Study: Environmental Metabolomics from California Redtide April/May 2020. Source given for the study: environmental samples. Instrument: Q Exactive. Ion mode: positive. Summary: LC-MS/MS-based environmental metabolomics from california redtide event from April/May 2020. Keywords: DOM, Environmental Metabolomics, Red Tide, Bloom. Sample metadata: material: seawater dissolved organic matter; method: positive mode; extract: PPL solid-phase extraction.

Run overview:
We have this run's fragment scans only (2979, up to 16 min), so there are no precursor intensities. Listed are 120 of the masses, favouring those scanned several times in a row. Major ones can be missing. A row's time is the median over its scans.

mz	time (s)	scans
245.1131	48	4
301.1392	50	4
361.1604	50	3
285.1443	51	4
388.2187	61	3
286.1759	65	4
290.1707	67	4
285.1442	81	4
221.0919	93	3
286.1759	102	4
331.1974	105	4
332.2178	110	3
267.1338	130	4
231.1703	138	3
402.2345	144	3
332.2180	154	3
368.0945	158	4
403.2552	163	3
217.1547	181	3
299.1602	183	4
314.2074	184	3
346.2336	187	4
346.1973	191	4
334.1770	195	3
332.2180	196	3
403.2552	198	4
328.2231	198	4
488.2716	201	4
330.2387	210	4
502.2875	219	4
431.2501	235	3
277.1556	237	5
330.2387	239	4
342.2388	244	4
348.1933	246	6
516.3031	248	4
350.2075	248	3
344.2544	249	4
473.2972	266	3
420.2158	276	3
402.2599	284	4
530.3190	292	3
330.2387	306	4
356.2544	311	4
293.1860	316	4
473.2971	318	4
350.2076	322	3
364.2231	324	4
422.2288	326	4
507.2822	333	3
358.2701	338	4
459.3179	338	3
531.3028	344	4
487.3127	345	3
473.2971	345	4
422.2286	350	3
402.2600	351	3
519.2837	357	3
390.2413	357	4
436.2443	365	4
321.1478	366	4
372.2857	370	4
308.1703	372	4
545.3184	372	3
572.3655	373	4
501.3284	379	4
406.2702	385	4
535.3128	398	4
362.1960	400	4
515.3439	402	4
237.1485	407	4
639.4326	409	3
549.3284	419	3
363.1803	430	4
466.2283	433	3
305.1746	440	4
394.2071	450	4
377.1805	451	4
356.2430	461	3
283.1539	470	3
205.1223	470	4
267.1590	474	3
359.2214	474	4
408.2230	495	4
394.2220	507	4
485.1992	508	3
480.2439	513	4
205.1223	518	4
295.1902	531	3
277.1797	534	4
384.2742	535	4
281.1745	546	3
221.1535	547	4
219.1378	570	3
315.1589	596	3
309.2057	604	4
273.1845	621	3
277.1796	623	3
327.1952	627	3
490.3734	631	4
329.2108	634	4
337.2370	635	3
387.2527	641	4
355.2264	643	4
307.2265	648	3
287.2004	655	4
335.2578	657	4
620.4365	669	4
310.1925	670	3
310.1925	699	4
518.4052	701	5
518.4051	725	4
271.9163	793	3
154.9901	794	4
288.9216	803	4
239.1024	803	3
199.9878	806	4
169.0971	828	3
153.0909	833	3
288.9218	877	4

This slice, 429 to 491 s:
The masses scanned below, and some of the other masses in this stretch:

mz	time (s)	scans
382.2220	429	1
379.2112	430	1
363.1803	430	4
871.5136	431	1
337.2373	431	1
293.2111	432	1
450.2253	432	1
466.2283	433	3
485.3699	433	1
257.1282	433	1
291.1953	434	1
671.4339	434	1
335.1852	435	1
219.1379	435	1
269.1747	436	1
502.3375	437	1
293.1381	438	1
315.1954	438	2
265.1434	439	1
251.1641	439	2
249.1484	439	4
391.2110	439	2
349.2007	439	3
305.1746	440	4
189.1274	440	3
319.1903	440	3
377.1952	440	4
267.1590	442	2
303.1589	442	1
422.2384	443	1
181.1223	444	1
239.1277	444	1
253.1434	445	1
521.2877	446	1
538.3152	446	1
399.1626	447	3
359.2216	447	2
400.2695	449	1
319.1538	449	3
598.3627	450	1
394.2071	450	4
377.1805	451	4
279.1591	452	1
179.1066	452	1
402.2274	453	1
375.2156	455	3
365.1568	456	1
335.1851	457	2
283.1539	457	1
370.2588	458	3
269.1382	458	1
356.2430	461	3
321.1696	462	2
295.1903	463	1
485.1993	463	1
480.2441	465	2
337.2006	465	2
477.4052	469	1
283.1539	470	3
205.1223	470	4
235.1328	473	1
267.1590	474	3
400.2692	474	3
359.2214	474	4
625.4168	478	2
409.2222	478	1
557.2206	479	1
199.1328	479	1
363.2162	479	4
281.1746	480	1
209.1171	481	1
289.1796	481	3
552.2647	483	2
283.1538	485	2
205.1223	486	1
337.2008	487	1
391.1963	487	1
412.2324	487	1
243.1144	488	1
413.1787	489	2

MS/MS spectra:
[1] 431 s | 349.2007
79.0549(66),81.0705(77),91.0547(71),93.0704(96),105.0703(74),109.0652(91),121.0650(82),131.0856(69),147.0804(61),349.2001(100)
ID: Ion C20H29O5+, likely [M+H]+ of C20H28O5; structure open.
Peak formulas, by exact mass: 349.2001: C20H29O5+ precursor | 147.0804: C10H11O+ | 131.0856: C10H11+ | 121.0650: C8H9O+ | 109.0652: C7H9O+ | 105.0703: C8H9+ | 93.0704: C7H9+ | 91.0547: C7H7+ | 81.0705: C6H9+ | 79.0549: C6H7+

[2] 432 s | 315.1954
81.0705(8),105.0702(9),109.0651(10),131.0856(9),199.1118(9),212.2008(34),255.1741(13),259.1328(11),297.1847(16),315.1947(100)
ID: Ion formula C20H27O3+; adduct and structure open.
Peak formulas, by exact mass: 315.1947: C20H27O3+ precursor | 297.1847: C20H25O2+ (loss of H2O) | 259.1328: C16H19O3+ (loss of C4H8) | 255.1741: C18H23O+ (loss of C2H4O2) | 199.1118: C14H15O+ (loss of C6H12O2) | 131.0856: C10H11+ (loss of C10H16O3) | 109.0651: C7H9O+ | 105.0702: C8H9+ | 81.0705: C6H9+

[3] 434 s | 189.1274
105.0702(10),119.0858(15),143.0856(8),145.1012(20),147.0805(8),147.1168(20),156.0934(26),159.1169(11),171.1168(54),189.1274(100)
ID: Ion formula C13H17O+; adduct and structure open.
Peak formulas, by exact mass: 189.1274: C13H17O+ precursor | 171.1168: C13H15+ (loss of H2O) | 159.1169: C12H15+ (loss of CH2O) | 156.0934: C12H12+• | 147.1168: C11H15+ (loss of C2H2O) | 147.0805: C10H11O+ (loss of C3H6) | 145.1012: C11H13+ (loss of C2H4O) | 143.0856: C11H11+ (loss of C2H6O) | 119.0858: C9H11+ (loss of C4H6O) | 105.0702: C8H9+ (loss of C5H8O)

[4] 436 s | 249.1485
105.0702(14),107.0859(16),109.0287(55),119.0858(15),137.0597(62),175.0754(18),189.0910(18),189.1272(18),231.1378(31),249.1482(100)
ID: Ion formula C15H21O3+; adduct and structure open.
Peak formulas, by exact mass: 249.1482: C15H21O3+ precursor | 231.1378: C15H19O2+ (loss of H2O) | 189.1272: C13H17O+ (loss of C2H4O2) | 189.0910: C12H13O2+ (loss of C3H8O) | 175.0754: C11H11O2+ (loss of C4H10O) | 137.0597: C8H9O2+ (loss of C7H12O) | 119.0858: C9H11+ (loss of C6H10O3) | 109.0287: C6H5O2+ (loss of C9H16O) | 107.0859: C8H11+ (loss of C7H10O3) | 105.0702: C8H9+ (loss of C7H12O3)

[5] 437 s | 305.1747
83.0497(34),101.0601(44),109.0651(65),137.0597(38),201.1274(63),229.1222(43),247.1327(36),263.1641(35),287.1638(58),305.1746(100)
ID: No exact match. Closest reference: Dihydroartemisinin, CC1CCC2C(C)C(O)OC3OC4(C)CCC1C32OO4 ([M+H-2H2O]+ 249.1485), shifted by +56.0262 (+C3H4O). That gives C18H25O4+. The link is tentative.
Peak formulas, by exact mass: 305.1746: C18H25O4+ precursor | 287.1638: C18H23O3+ (loss of H2O) | 247.1327: C15H19O3+ (loss of C3H6O) | 229.1222: C15H17O2+ (loss of C3H8O2) | 201.1274: C14H17O+ (loss of C4H8O3) | 137.0597: C8H9O2+ (loss of C10H16O2) | 109.0651: C7H9O+ (loss of C11H16O3) | 83.0497: C5H7O+

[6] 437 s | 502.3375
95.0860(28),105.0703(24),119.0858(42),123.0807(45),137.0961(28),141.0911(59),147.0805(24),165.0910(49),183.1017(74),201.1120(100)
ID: Ion formula C26H48NO8+; adduct and structure open.
Peak formulas, by exact mass: 201.1120: C10H17O4+ | 183.1017: C10H15O3+ | 165.0910: C10H13O2+ | 147.0805: C10H11O+ | 141.0911: C8H13O2+ | 137.0961: C9H13O+ | 123.0807: C8H11O+ | 119.0858: C9H11+ | 105.0703: C8H9+ | 95.0860: C7H11+

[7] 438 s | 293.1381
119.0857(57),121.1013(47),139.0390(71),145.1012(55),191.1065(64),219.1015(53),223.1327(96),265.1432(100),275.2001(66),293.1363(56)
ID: Neutral losses: CO to 265.1432. Small ions: 145.1012 C11H13+, 139.0390 C7H7O3+, 121.1013 C9H13+, 119.0857 C9H11+. No confident formula. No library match.

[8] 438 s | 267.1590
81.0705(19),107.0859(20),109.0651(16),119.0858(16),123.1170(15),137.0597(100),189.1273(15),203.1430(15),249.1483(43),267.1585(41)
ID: Ion formula C15H23O4+; adduct and structure open.
Peak formulas, by exact mass: 267.1585: C15H23O4+ precursor | 249.1483: C15H21O3+ (loss of H2O) | 203.1430: C14H19O+ (loss of CH2O2 + H2O) | 189.1273: C13H17O+ (loss of C2H6O3) | 137.0597: C8H9O2+ (loss of C7H14O2) | 123.1170: C9H15+ (loss of C6H8O4) | 119.0858: C9H11+ (loss of C6H12O4) | 109.0651: C7H9O+ (loss of C8H14O3) | 107.0859: C8H11+ (loss of C7H12O4) | 81.0705: C6H9+ (loss of C9H14O4)

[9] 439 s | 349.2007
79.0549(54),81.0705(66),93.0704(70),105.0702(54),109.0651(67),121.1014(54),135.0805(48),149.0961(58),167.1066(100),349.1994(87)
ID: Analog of 7-hydroxy-1,4a-dimethyl-9-oxo-7-propan-2-yl-2,3,4,4b,5,6,10,10a-octahydrophenanthrene-1-carboxylic acid (CC(C)C1(O)C=C2C(=O)CC3C(C)(C(=O)O)CCCC3(C)C2CC1); mass difference +13.9793, +O -H2. So [M+H]+ of C20H28O5. The formula is firmer than the structure.
Peak formulas, by exact mass: 349.1994: C20H29O5+ precursor | 149.0961: C10H13O+ | 135.0805: C9H11O+ | 121.1014: C9H13+ | 109.0651: C7H9O+ | 105.0702: C8H9+ | 93.0704: C7H9+ | 81.0705: C6H9+ | 79.0549: C6H7+

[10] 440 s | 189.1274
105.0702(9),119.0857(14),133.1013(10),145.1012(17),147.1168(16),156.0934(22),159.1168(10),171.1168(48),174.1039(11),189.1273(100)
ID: Ion formula C13H17O+; adduct and structure open.
Peak formulas, by exact mass: 189.1273: C13H17O+ precursor | 174.1039: C12H14O+• | 171.1168: C13H15+ (loss of H2O) | 159.1168: C12H15+ (loss of CH2O) | 156.0934: C12H12+• | 147.1168: C11H15+ (loss of C2H2O) | 145.1012: C11H13+ (loss of C2H4O) | 133.1013: C10H13+ (loss of C3H4O) | 119.0857: C9H11+ (loss of C4H6O) | 105.0702: C8H9+ (loss of C5H8O)

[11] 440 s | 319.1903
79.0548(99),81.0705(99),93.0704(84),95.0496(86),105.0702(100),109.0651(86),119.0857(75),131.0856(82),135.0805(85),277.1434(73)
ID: Ion formula C19H27O4+; adduct and structure open.
Peak formulas, by exact mass: 277.1434: C16H21O4+ (loss of C3H6) | 135.0805: C9H11O+ (loss of C10H16O3) | 131.0856: C10H11+ (loss of C9H16O4) | 119.0857: C9H11+ | 109.0651: C7H9O+ | 105.0702: C8H9+ | 95.0496: C6H7O+ | 93.0704: C7H9+ | 81.0705: C6H9+ | 79.0548: C6H7+

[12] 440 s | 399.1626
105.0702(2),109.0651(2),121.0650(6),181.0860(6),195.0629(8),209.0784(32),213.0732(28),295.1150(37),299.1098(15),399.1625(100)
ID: Ion C17H28NaO9+, likely [M+Na]+ of C17H28O9; structure open. Likely class: Carboxylic acids and derivatives.
Peak formulas, by exact mass: 399.1625: C17H28NaO9+ precursor | 299.1098: C12H20NaO7+ (loss of C5H8O2) | 295.1150: C13H20NaO6+ (loss of C4H8O3) | 213.0732: C8H14NaO5+ (loss of C9H14O4) | 209.0784: C9H14NaO4+ (loss of C8H14O5) | 195.0629: C8H12NaO4+ | 181.0860: C10H13O3+ | 121.0650: C8H9O+ | 109.0651: C7H9O+ | 105.0702: C8H9+
Ranked candidates for C17H28O9 [M+Na]+: COC(=O)CC(C)OC(=O)CC(C)OC(=O)CC(C)OC(=O)CC(C)O (in silico) 0.15 | something else 0.85

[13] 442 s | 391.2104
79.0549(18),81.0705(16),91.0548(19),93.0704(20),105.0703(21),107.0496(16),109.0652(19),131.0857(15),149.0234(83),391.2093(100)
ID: Small ions: 131.0857 C10H11+, 109.0652 C7H9O+, 107.0496 C7H7O+, 105.0703 C8H9+, 93.0704 C7H9+, 91.0548 C7H7+. Often a marker: 91.0548 (benzyl or tropylium); isomers are possible. No confident formula. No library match.

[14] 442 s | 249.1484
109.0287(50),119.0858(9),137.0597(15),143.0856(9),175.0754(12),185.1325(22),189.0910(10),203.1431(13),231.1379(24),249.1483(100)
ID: Ion formula C15H21O3+; adduct and structure open.
Peak formulas, by exact mass: 249.1483: C15H21O3+ precursor | 231.1379: C15H19O2+ (loss of H2O) | 203.1431: C14H19O+ (loss of CH2O2) | 189.0910: C12H13O2+ (loss of C3H8O) | 185.1325: C14H17+ (loss of CH2O2 + H2O) | 175.0754: C11H11O2+ (loss of C4H10O) | 143.0856: C11H11+ (loss of C4H10O3) | 137.0597: C8H9O2+ (loss of C7H12O) | 119.0858: C9H11+ (loss of C6H10O3) | 109.0287: C6H5O2+ (loss of C9H16O)

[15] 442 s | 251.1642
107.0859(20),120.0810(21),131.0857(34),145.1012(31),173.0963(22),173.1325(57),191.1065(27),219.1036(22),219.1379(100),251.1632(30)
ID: Level 4: C15H22O3 | [M+H]+.
Peak formulas, by exact mass: 251.1632: C15H23O3+ precursor | 219.1379: C14H19O2+ (loss of CH4O) | 191.1065: C12H15O2+ (loss of C3H8O) | 173.1325: C13H17+ (loss of C2H6O3) | 173.0963: C12H13O+ | 145.1012: C11H13+ (loss of C4H10O3) | 131.0857: C10H11+ (loss of C5H12O3) | 107.0859: C8H11+ (loss of C7H12O3)

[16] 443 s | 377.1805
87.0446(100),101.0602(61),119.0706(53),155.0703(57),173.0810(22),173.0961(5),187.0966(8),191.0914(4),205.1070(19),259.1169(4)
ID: Elutes with scan 12, and together they fit one molecule, C17H28O9, as [M+Na]+ there and [M+H]+ here. That would make the ion C17H29O9+.
Peak formulas, by exact mass: 259.1169: C12H19O6+ (loss of C5H10O3) | 205.1070: C9H17O5+ (loss of C8H12O4) | 191.0914: C8H15O5+ (loss of C9H14O4) | 187.0966: C9H15O4+ (loss of C8H14O5) | 173.0961: C12H13O+ | 173.0810: C8H13O4+ | 155.0703: C8H11O3+ | 119.0706: C5H11O3+ | 101.0602: C5H9O2+ | 87.0446: C4H7O2+

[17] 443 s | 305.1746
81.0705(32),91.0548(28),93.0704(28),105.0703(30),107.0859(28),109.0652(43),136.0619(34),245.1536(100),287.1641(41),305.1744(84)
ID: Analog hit: Dihydroartemisinin | CC1CCC2C(C)C(O)OC3OC4(C)CCC1C32OO4 | [M+H-2H2O]+ | delta +56.0262 | +C3H4O. That gives C18H25O4+. Treat the relationship as a lead only.
Peak formulas, by exact mass: 305.1744: C18H25O4+ precursor | 287.1641: C18H23O3+ (loss of H2O) | 245.1536: C16H21O2+ (loss of C2H4O2) | 109.0652: C7H9O+ (loss of C11H16O3) | 107.0859: C8H11+ (loss of C10H14O4) | 105.0703: C8H9+ | 93.0704: C7H9+ | 91.0548: C7H7+ | 81.0705: C6H9+

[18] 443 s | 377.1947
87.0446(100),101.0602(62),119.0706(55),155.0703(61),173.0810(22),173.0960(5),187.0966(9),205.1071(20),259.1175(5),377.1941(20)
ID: Best ion formula, uncertain: C21H29O6+.
Peak formulas, by exact mass: 377.1941: C21H29O6+ precursor | 259.1175: C12H19O6+ (loss of C9H10) | 205.1071: C9H17O5+ (loss of C12H12O) | 187.0966: C9H15O4+ (loss of C12H14O2) | 173.0960: C12H13O+ | 173.0810: C8H13O4+ | 155.0703: C8H11O3+ | 119.0706: C5H11O3+ | 101.0602: C5H9O2+ | 87.0446: C4H7O2+

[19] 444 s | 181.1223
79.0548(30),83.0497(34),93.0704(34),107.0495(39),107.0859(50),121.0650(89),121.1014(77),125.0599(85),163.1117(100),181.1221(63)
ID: Ion formula C11H17O2+; adduct and structure open.
Peak formulas, by exact mass: 181.1221: C11H17O2+ precursor | 163.1117: C11H15O+ (loss of H2O) | 125.0599: C7H9O2+ (loss of C4H8) | 121.1014: C9H13+ (loss of C2H4O2) | 121.0650: C8H9O+ (loss of C3H8O) | 107.0859: C8H11+ (loss of C3H6O2) | 107.0495: C7H7O+ (loss of C4H10O) | 93.0704: C7H9+ (loss of C4H8O2) | 83.0497: C5H7O+ (loss of C6H10O) | 79.0548: C6H7+ (loss of C5H10O2)

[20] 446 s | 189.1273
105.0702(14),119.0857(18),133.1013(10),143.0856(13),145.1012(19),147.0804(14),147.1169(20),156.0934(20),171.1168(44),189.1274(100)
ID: Ion formula C13H17O+; adduct and structure open.
Peak formulas, by exact mass: 189.1274: C13H17O+ precursor | 171.1168: C13H15+ (loss of H2O) | 156.0934: C12H12+• | 147.1169: C11H15+ (loss of C2H2O) | 147.0804: C10H11O+ (loss of C3H6) | 145.1012: C11H13+ (loss of C2H4O) | 143.0856: C11H11+ (loss of C2H6O) | 133.1013: C10H13+ (loss of C3H4O) | 119.0857: C9H11+ (loss of C4H6O) | 105.0702: C8H9+ (loss of C5H8O)

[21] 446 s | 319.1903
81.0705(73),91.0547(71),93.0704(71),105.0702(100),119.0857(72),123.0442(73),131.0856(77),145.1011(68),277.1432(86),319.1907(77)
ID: Ion formula C19H27O4+; adduct and structure open.
Peak formulas, by exact mass: 319.1907: C19H27O4+ precursor | 277.1432: C16H21O4+ (loss of C3H6) | 145.1011: C11H13+ (loss of C8H14O4) | 131.0856: C10H11+ (loss of C9H16O4) | 123.0442: C7H7O2+ (loss of C12H20O2) | 119.0857: C9H11+ | 105.0702: C8H9+ | 93.0704: C7H9+ | 91.0547: C7H7+ | 81.0705: C6H9+

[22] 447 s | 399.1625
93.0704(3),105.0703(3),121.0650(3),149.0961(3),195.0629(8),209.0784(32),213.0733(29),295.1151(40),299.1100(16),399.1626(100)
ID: Ion C17H28NaO9+, likely [M+Na]+ of C17H28O9; structure open.
Peak formulas, by exact mass: 399.1626: C17H28NaO9+ precursor | 299.1100: C12H20NaO7+ (loss of C5H8O2) | 295.1151: C13H20NaO6+ (loss of C4H8O3) | 213.0733: C8H14NaO5+ (loss of C9H14O4) | 209.0784: C9H14NaO4+ (loss of C8H14O5) | 195.0629: C8H12NaO4+ | 149.0961: C10H13O+ | 121.0650: C8H9O+ | 105.0703: C8H9+ | 93.0704: C7H9+
Ranked candidates for C17H28O9 [M+Na]+: COC(=O)CC(C)OC(=O)CC(C)OC(=O)CC(C)OC(=O)CC(C)O (in silico) 0.15 | something else 0.85

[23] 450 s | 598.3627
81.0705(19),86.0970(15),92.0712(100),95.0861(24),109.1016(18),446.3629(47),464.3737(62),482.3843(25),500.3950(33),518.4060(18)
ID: Neutral losses: SO3 to 518.4060. Small ions: 109.1016 C8H13+, 95.0861 C7H11+, 92.0712 C3H10NO2+, 86.0970 C5H12N+. Often a marker: 86.0970 (leucine or isoleucine immonium); isomers are possible. No confident formula. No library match.

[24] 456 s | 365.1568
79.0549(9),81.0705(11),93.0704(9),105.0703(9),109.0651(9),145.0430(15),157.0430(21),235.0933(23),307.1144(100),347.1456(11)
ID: Best ion formula, uncertain: C15H29N2O4S2+.
Peak formulas, by exact mass: 347.1456: C15H27N2O3S2+ (loss of H2O) | 307.1144: C12H23N2O3S2+ (loss of C3H6O) | 235.0933: C9H19N2OS2+ (loss of C6H10O3) | 157.0430: C6H9N2OS+ | 145.0430: C5H9N2OS+ | 109.0651: C7H9O+ | 105.0703: C8H9+ | 93.0704: C7H9+ | 81.0705: C6H9+ | 79.0549: C6H7+

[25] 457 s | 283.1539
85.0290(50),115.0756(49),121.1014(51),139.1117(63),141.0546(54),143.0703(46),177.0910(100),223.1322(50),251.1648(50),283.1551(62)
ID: Ion C15H23O5+, likely [M+H]+ of C15H22O5; structure open.
Peak formulas, by exact mass: 283.1551: C15H23O5+ precursor | 223.1322: C13H19O3+ (loss of C2H4O2) | 177.0910: C11H13O2+ (loss of C4H10O3) | 143.0703: C7H11O3+ (loss of C8H12O2) | 141.0546: C7H9O3+ (loss of C8H14O2) | 139.1117: C9H15O+ (loss of C6H8O4) | 121.1014: C9H13+ (loss of C6H10O5) | 115.0756: C6H11O2+ (loss of C9H12O3) | 85.0290: C4H5O2+ (loss of C11H18O3)
Ranked candidates for C15H22O5 [M+H]+: artemisinin, CC1CCC2C(C)C(=O)OC3OC4(C)CCC1C32OO4 0.12 | something else 0.88

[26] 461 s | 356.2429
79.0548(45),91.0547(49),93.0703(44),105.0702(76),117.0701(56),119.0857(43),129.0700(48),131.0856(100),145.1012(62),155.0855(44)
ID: Ion formula C19H34NO5+; adduct and structure open.
Peak formulas, by exact mass: 155.0855: C12H11+ | 145.1012: C11H13+ | 131.0856: C10H11+ | 129.0700: C10H9+ | 119.0857: C9H11+ | 117.0701: C9H9+ | 105.0702: C8H9+ | 93.0703: C7H9+ | 91.0547: C7H7+ | 79.0548: C6H7+

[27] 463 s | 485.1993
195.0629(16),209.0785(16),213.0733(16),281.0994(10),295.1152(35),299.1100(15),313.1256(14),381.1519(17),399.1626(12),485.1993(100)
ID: No confident formula. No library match.

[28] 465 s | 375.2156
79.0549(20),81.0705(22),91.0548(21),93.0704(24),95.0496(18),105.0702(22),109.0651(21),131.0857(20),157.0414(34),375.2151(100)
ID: Ion formula C22H31O5+; adduct and structure open.
Peak formulas, by exact mass: 375.2151: C22H31O5+ precursor | 131.0857: C10H11+ | 109.0651: C7H9O+ | 105.0702: C8H9+ | 95.0496: C6H7O+ | 93.0704: C7H9+ | 91.0548: C7H7+ | 81.0705: C6H9+ | 79.0549: C6H7+

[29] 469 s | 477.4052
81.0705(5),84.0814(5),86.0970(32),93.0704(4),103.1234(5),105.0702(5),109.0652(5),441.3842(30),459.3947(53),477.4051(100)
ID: Ion C29H53N2O3+, likely [M+H]+ of C29H52N2O3; structure open. Likely class: Steroids and steroid derivatives.
Peak formulas, by exact mass: 477.4051: C29H53N2O3+ precursor | 459.3947: C29H51N2O2+ (loss of H2O) | 441.3842: C29H49N2O+ (loss of 2 H2O) | 109.0652: C7H9O+ | 105.0702: C8H9+ | 103.1234: C5H15N2+ | 93.0704: C7H9+ | 86.0970: C5H12N+ | 84.0814: C5H10N+ | 81.0705: C6H9+
Ranked candidates for C29H52N2O3 [M+H]+: CC(CCC(=O)NCCCCCN)C1CCC2C3CC(O)C4CC(O)CCC4(C)C3CCC12C (in silico) 0.19 | something else 0.81

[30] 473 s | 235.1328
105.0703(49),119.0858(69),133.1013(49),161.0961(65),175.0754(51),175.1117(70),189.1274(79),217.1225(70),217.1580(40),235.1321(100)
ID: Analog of Damsin (C=C1C(=O)OC2C1CCC(C)C1CCC(=O)C12C); mass difference -14.0157, -CH2. Ion C14H19O3+, neutral C14H18O3. Most simply one CH2 fewer (demethylated form or lower homolog), position undetermined. Treat the relationship as a lead only.
Peak formulas, by exact mass: 235.1321: C14H19O3+ precursor | 217.1225: C14H17O2+ (loss of H2O) | 189.1274: C13H17O+ (loss of CH2O2) | 175.1117: C12H15O+ (loss of C2H4O2) | 175.0754: C11H11O2+ (loss of C3H8O) | 161.0961: C11H13O+ (loss of C3H6O2) | 133.1013: C10H13+ (loss of C4H6O3) | 119.0858: C9H11+ (loss of C5H8O3) | 105.0703: C8H9+ (loss of C6H10O3)

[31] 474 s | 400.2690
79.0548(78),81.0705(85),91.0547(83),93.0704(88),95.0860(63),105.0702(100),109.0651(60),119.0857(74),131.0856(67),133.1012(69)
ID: Ion C21H38NO6+, likely [M+NH4]+ of C21H34O6; structure open.
Peak formulas, by exact mass: 133.1012: C10H13+ | 131.0856: C10H11+ | 119.0857: C9H11+ | 109.0651: C7H9O+ | 105.0702: C8H9+ | 95.0860: C7H11+ | 93.0704: C7H9+ | 91.0547: C7H7+ | 81.0705: C6H9+ | 79.0548: C6H7+

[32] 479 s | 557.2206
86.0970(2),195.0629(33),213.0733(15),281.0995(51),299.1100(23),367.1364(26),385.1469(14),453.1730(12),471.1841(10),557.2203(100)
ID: Likely CC(O)CC(=O)OC(C)CC(=O)OC(C)CC(=O)OC(C)CC(=O)OC(C)CC(=O)OC(C)CC(=O)O (C24H38O13, [M+Na]+). Likely class: Carboxylic acids and derivatives.
Peak formulas, by exact mass: 557.2203: C24H38NaO13+ precursor | 471.1841: C20H32NaO11+ (loss of C4H6O2) | 453.1730: C20H30NaO10+ (loss of C4H8O3) | 385.1469: C16H26NaO9+ (loss of C8H12O4) | 367.1364: C16H24NaO8+ (loss of C8H14O5) | 299.1100: C12H20NaO7+ | 281.0995: C12H18NaO6+ | 213.0733: C8H14NaO5+ | 195.0629: C8H12NaO4+
Ranked candidates for C24H38O13 [M+Na]+: CC(O)CC(=O)OC(C)CC(=O)OC(C)CC(=O)OC(C)CC(=O)OC(C)CC(=O)OC(C)CC(=O)O 0.79 | something else 0.21

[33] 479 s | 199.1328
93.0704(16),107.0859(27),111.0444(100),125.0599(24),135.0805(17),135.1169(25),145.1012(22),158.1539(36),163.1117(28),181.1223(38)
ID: Ion C11H19O3+, likely [M+H]+ of C11H18O3; structure open.
Peak formulas, by exact mass: 181.1223: C11H17O2+ (loss of H2O) | 163.1117: C11H15O+ (loss of 2 H2O) | 145.1012: C11H13+ (loss of 3 H2O) | 135.1169: C10H15+ (loss of CH2O2 + H2O) | 135.0805: C9H11O+ | 125.0599: C7H9O2+ (loss of C4H10O) | 111.0444: C6H7O2+ (loss of C5H12O) | 107.0859: C8H11+ (loss of C3H8O3) | 93.0704: C7H9+ (loss of C4H10O3)

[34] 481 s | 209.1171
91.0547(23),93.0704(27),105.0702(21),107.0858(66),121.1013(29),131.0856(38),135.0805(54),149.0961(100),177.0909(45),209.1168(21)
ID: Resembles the [M+H]+ spectrum of Methyl jasmonate (CCC=CCC1C(=O)CCC1CC(=O)OC, m/z 225.1485); the precursor differs by -CH4. Formula C12H16O3, [M+H]+. The formula is firmer than the structure.
Peak formulas, by exact mass: 209.1168: C12H17O3+ precursor | 177.0909: C11H13O2+ (loss of CH4O) | 149.0961: C10H13O+ (loss of C2H4O2) | 135.0805: C9H11O+ (loss of C3H6O2) | 131.0856: C10H11+ (loss of C2H6O3) | 121.1013: C9H13+ (loss of C3H4O3) | 107.0858: C8H11+ (loss of C4H6O3) | 105.0702: C8H9+ (loss of C4H8O3) | 93.0704: C7H9+ (loss of C5H8O3) | 91.0547: C7H7+ (loss of C5H10O3)

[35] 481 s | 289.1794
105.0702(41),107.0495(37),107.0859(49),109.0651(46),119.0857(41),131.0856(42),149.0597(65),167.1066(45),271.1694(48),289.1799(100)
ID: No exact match. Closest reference: 8-[3-oxo-2-[(E)-pent-2-enyl]cyclopenten-1-yl]octanoic acid, CCC=CCC1=C(CCCCCCCC(=O)O)CCC1=O ([M+H]+ 293.2111), shifted by -4.0313 (-H4). Ion C18H25O3+, neutral C18H24O3. Treat the relationship as a lead only.
Peak formulas, by exact mass: 289.1799: C18H25O3+ precursor | 271.1694: C18H23O2+ (loss of H2O) | 131.0856: C10H11+ (loss of C8H14O3) | 119.0857: C9H11+ (loss of C9H14O3) | 109.0651: C7H9O+ (loss of C11H16O2) | 107.0859: C8H11+ (loss of C10H14O3) | 107.0495: C7H7O+ (loss of C11H18O2) | 105.0702: C8H9+ (loss of C10H16O3)

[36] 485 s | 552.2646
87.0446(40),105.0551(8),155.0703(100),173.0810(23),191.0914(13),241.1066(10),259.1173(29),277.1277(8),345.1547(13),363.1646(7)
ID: Comes out with scan 32, and the two masses fit one molecule, C24H38O13, as [M+Na]+ there and [M+NH4]+ here. So this ion is probably C24H42NO13+.
Peak formulas, by exact mass: 363.1646: C16H27O9+ (loss of C8H15NO4) | 345.1547: C16H25O8+ | 277.1277: C12H21O7+ | 259.1173: C12H19O6+ | 241.1066: C12H17O5+ | 191.0914: C8H15O5+ | 173.0810: C8H13O4+ | 155.0703: C8H11O3+ | 105.0551: C4H9O3+ | 87.0446: C4H7O2+

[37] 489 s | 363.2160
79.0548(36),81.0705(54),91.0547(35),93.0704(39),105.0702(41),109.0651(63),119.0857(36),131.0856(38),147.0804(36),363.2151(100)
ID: Ion C21H31O5+, likely [M+H]+ of C21H30O5; structure open.
Peak formulas, by exact mass: 363.2151: C21H31O5+ precursor | 147.0804: C10H11O+ | 131.0856: C10H11+ | 119.0857: C9H11+ | 109.0651: C7H9O+ | 105.0702: C8H9+ | 93.0704: C7H9+ | 91.0547: C7H7+ | 81.0705: C6H9+ | 79.0548: C6H7+

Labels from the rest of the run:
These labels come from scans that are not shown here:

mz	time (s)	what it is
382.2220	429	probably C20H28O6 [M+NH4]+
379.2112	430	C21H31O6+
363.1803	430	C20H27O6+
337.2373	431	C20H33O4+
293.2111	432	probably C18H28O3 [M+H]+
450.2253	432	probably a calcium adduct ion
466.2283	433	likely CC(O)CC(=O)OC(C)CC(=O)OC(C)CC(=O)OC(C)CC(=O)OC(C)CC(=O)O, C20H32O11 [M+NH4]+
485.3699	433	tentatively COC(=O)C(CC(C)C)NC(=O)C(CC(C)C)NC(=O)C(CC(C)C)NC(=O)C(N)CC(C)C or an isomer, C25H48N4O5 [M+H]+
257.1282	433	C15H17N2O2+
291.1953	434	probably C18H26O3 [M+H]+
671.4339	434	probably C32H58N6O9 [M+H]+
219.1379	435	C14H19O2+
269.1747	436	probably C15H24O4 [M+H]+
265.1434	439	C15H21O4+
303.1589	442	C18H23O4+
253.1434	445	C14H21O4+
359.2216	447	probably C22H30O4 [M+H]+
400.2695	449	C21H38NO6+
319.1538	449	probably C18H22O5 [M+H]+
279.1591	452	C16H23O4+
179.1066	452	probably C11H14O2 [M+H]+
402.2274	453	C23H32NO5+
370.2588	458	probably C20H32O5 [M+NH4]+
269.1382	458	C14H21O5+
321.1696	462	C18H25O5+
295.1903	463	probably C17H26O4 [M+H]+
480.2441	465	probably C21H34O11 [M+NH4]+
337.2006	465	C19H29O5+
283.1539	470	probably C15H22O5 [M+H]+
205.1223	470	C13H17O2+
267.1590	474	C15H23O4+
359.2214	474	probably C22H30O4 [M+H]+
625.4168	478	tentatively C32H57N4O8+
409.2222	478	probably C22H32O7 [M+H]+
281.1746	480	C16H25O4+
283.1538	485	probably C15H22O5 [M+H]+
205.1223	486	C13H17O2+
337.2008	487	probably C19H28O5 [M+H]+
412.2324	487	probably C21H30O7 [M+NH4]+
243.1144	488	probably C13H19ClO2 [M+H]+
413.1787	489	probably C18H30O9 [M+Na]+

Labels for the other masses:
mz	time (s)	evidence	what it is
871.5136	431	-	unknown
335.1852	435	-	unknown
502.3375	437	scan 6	C26H48NO8+
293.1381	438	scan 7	unknown
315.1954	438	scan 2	C20H27O3+
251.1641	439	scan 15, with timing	probably [M+H-H2O]+ of the molecule that gives 269.1747 (C15H24O4)
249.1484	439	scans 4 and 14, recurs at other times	C15H21O3+ (perhaps background, or a peak's tail)
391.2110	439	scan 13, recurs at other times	unknown (perhaps background, or a peak's tail)
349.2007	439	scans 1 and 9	probably C20H28O5 [M+H]+
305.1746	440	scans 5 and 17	C18H25O4+
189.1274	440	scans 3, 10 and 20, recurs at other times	C13H17O+ (perhaps background, or a peak's tail)
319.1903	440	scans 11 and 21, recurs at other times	C19H27O4+ (perhaps background, or a peak's tail)
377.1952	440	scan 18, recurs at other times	tentatively C21H29O6+ (perhaps background, or a peak's tail)
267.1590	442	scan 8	C15H23O4+
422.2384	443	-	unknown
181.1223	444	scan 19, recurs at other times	C11H17O2+ (perhaps background, or a peak's tail)
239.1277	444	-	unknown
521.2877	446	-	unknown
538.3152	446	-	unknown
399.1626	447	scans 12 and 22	probably C17H28O9 [M+Na]+
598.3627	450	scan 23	unknown
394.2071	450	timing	probably [M+NH4]+ of the molecule that gives 399.1626 (C17H28O9)
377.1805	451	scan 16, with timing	probably [M+H]+ of the molecule that gives 399.1626 (C17H28O9)
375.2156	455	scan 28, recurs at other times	C22H31O5+ (perhaps background, or a peak's tail)
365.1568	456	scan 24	tentatively C15H29N2O4S2+
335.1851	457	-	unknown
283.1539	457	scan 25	probably C15H22O5 [M+H]+
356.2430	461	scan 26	C19H34NO5+
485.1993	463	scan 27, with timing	probably [M+Na]+ of the molecule that gives 480.2441 (C21H34O11)
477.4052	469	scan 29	probably C29H52N2O3 [M+H]+
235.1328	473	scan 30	C14H19O3+
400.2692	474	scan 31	probably C21H34O6 [M+NH4]+
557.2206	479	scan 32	likely CC(O)CC(=O)OC(C)CC(=O)OC(C)CC(=O)OC(C)CC(=O)OC(C)CC(=O)OC(C)CC(=O)O, C24H38O13 [M+Na]+, usually a lab contaminant
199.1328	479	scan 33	probably C11H18O3 [M+H]+
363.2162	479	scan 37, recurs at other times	probably C21H30O5 [M+H]+ (perhaps background, or a peak's tail)
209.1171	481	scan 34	probably C12H16O3 [M+H]+
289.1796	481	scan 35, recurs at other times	probably C18H24O3 [M+H]+ (perhaps background, or a peak's tail)
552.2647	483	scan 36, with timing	probably [M+NH4]+ of the molecule that gives 557.2206 (C24H38O13), usually a lab contaminant
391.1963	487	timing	probably [M+H]+ of the molecule that gives 413.1787 (C18H30O9)

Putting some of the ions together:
- At 436 s, 2 masses probably come from one molecule, C15H24O4: 269.1747 [M+H]+ and 251.1641 [M+H-H2O]+.
- At 447 s, 3 masses probably come from one molecule, C17H28O9: 399.1626 [M+Na]+, 377.1805 [M+H]+ and 394.2071 [M+NH4]+.
- At 465 s, 2 masses probably come from one molecule, C21H34O11: 480.2441 [M+NH4]+ and 485.1993 [M+Na]+.
- At 479 s, 2 masses probably come from one molecule, likely CC(O)CC(=O)OC(C)CC(=O)OC(C)CC(=O)OC(C)CC(=O)OC(C)CC(=O)OC(C)CC(=O)O (C24H38O13), usually a lab contaminant: 557.2206 [M+Na]+ and 552.2647 [M+NH4]+.
- At 489 s, 2 masses probably come from one molecule, C18H30O9: 413.1787 [M+Na]+ and 391.1963 [M+H]+.